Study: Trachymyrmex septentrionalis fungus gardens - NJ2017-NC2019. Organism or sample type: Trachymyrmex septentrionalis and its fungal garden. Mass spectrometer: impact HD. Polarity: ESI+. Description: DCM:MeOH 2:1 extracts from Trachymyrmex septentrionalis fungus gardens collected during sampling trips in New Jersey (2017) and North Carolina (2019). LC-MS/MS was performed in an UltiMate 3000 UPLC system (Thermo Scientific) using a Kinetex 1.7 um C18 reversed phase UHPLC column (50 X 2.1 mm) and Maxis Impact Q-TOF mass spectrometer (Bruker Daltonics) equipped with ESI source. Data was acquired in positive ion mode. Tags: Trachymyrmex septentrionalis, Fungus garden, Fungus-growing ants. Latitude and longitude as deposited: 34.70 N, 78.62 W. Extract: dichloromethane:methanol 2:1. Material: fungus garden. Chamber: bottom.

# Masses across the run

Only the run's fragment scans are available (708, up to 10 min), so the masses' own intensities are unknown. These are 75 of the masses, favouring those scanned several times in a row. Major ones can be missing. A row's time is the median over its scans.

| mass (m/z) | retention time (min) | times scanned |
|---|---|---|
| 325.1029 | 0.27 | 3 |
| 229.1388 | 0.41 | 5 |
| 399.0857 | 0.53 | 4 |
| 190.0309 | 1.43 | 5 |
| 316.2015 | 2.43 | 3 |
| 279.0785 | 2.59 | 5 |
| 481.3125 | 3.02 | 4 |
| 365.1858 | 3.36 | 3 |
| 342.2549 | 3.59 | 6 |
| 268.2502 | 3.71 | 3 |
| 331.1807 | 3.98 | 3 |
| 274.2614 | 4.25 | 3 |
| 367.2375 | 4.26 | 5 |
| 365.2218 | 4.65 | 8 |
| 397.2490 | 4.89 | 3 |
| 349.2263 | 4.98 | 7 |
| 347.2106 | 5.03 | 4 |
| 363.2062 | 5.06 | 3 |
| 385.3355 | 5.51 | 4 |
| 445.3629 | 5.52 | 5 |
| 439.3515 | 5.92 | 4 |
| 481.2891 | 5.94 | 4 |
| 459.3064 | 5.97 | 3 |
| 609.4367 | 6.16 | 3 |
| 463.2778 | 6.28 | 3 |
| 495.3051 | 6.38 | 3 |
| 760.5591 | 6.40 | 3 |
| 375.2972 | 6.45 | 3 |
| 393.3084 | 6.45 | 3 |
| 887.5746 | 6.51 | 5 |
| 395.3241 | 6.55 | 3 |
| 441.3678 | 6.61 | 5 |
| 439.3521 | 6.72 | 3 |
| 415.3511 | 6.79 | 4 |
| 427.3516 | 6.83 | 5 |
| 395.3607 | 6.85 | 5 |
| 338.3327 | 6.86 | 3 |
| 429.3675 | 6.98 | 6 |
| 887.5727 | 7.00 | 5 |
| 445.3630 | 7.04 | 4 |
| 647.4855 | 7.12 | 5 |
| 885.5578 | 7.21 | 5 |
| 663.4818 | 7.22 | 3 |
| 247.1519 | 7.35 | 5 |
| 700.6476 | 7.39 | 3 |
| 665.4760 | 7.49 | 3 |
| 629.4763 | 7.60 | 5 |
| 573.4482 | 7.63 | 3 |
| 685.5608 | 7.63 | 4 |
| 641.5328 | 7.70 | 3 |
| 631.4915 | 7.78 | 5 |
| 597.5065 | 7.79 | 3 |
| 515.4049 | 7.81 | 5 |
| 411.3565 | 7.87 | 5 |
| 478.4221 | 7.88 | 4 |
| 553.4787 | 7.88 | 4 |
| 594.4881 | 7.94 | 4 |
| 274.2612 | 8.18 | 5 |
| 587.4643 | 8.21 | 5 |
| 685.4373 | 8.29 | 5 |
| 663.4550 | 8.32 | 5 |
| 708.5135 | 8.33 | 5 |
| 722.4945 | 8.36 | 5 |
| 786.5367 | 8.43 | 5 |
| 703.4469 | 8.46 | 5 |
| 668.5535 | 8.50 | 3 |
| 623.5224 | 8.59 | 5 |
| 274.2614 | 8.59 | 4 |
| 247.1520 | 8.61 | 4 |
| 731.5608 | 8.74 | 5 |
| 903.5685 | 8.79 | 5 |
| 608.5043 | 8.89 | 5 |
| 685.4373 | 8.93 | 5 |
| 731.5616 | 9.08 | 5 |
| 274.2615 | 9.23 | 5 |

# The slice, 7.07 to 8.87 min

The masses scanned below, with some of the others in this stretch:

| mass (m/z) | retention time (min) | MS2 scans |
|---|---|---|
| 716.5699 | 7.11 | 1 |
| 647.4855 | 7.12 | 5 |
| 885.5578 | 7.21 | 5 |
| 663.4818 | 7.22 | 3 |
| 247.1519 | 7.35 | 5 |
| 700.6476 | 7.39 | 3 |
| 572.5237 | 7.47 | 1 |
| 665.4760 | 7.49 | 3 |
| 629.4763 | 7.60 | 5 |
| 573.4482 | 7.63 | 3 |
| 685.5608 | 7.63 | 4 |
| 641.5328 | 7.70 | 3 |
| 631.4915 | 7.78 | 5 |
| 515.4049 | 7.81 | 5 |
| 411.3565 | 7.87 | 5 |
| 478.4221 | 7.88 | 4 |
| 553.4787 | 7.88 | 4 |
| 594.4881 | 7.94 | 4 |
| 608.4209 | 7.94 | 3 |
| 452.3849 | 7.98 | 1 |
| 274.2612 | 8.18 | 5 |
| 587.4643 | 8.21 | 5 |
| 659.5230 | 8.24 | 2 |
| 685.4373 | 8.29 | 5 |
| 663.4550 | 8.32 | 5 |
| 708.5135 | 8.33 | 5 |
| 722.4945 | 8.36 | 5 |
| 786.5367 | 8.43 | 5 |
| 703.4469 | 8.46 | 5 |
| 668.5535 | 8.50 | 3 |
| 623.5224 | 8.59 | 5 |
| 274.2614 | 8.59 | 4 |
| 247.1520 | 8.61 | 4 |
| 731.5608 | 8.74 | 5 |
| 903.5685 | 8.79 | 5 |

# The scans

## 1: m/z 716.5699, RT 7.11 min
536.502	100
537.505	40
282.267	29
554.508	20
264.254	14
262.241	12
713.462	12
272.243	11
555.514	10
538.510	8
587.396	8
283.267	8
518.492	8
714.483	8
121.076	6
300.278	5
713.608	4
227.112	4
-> Peaks explained: 555.514 C38H67O2+, 227.112 C8H19O7+. The ion is C40H78NO9+.

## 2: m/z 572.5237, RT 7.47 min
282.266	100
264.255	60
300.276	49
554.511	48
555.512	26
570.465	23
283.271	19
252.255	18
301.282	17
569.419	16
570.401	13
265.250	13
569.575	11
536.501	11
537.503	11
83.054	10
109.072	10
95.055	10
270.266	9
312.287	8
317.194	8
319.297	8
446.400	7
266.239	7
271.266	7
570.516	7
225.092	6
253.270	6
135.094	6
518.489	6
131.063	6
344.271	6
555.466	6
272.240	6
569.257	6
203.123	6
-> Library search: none. No formula scored well. Precursor loses H2O to 554.511, 2 H2O to 536.501.

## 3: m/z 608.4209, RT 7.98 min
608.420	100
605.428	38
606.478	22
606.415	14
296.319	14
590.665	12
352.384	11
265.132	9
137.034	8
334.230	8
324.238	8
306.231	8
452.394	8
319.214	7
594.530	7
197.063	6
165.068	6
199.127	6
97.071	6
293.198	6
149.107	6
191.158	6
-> Tentative composition C36H60NNaO3P+. This ion alone may not settle the call.

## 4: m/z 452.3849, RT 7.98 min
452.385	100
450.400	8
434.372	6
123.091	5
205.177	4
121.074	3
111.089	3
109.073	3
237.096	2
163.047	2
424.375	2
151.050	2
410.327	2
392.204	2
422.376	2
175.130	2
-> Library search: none. No formula scored well. Small ions: 151.050 C7H7N2O2+, 123.091 C7H11N2+.

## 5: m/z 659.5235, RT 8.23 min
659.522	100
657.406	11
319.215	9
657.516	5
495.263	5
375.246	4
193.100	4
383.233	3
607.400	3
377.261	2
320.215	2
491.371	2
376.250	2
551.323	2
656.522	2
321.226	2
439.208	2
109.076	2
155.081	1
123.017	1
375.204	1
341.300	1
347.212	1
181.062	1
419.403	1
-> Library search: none. No formula scored well. Small ions: 155.081 C7H11N2O2+, 109.076 C6H9N2+.

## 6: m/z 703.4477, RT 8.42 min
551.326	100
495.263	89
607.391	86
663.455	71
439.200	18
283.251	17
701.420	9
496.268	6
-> Tentative composition C42H65NaO5P+.

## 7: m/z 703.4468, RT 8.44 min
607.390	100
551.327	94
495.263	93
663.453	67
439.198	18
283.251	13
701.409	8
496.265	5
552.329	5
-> Tentative composition C42H65NaO5P+.

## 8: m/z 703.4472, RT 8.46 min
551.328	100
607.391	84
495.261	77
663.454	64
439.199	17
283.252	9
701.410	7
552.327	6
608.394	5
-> Tentative composition C42H65NaO5P+.

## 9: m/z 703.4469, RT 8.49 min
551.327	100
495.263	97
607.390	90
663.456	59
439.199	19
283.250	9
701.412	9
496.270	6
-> Peaks explained: 663.456 C42H64O4P+, 495.263 C28H41NaO4P+. Tentative composition C42H65NaO5P+.

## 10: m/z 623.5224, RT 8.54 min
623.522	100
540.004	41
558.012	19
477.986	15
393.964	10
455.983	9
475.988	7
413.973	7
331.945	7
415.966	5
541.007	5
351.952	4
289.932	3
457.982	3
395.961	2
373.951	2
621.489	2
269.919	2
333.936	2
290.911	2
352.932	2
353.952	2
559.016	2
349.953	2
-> Likely inorganic or metal-containing ion. This scan alone may not settle the call.

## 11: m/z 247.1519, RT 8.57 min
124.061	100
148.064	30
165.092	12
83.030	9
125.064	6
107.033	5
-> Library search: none. No formula scored well.

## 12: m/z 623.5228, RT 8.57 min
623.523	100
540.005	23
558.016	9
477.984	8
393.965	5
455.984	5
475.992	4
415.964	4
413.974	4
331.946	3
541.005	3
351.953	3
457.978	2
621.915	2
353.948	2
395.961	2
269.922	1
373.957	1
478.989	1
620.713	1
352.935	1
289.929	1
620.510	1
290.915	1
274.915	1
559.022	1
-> Likely inorganic or metal-containing ion. This scan alone may not settle the call.

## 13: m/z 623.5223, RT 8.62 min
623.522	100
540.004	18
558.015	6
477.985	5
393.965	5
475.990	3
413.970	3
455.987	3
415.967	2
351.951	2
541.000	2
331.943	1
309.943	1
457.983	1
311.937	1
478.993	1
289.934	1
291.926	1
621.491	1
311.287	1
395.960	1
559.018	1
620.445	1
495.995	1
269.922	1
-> Likely inorganic or metal-containing ion. This scan alone may not settle the call.

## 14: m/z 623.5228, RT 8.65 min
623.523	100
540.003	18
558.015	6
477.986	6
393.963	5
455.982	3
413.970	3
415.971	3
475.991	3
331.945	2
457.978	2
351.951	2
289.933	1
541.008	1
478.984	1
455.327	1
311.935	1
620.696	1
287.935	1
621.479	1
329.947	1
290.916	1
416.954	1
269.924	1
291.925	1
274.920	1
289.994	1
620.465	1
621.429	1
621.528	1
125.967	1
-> Likely inorganic or metal-containing ion. This scan alone may not settle the call.

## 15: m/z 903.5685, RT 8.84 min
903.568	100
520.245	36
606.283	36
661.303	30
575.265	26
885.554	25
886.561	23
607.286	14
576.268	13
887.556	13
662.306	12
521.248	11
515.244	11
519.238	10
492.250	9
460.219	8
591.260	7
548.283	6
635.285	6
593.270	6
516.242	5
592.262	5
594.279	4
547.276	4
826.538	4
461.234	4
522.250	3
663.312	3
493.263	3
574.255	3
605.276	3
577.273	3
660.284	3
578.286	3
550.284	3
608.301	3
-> Ion C55H75N4O7+, likely [M+H]+ of C55H74N4O7; structure open. This scan alone may not settle the call.

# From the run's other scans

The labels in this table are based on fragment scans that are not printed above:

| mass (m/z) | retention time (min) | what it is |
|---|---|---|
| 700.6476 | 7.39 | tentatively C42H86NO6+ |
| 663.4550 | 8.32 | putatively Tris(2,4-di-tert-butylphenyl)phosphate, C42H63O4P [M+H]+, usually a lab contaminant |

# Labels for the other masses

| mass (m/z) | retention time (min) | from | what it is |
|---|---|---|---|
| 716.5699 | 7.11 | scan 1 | probably C40H78NO9+ |
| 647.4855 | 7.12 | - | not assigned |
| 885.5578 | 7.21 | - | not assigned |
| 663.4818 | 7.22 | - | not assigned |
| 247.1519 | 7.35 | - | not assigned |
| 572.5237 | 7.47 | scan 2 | not assigned |
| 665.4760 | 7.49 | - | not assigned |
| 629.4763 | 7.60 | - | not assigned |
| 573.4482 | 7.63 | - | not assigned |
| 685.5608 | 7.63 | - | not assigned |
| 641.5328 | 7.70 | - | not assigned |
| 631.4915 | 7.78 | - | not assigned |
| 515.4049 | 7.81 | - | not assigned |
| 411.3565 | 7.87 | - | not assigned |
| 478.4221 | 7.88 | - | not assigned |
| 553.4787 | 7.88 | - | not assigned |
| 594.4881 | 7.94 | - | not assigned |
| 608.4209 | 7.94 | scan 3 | tentatively C36H60NNaO3P+ |
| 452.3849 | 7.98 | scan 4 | not assigned |
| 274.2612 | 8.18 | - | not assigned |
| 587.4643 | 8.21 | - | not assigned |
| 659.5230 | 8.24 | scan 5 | not assigned |
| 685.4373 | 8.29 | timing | probably [M+Na]+ of the molecule that gives 663.4550 (putatively Tris(2,4-di-tert-butylphenyl)phosphate), usually a lab contaminant |
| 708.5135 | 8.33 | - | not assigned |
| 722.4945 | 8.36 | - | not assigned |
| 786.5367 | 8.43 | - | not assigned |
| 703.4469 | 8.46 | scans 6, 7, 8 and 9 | tentatively C42H65NaO5P+ |
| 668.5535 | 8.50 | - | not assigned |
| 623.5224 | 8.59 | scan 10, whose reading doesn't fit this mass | not assigned |
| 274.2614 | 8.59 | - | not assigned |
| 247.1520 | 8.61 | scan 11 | not assigned |
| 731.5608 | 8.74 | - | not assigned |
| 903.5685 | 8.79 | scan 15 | probably C55H74N4O7 [M+H]+ |

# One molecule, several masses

- At 8.32 min, 2 masses probably come from one molecule, putatively Tris(2,4-di-tert-butylphenyl)phosphate (C42H63O4P), usually a lab contaminant: 663.4550 [M+H]+ and 685.4373 [M+Na]+.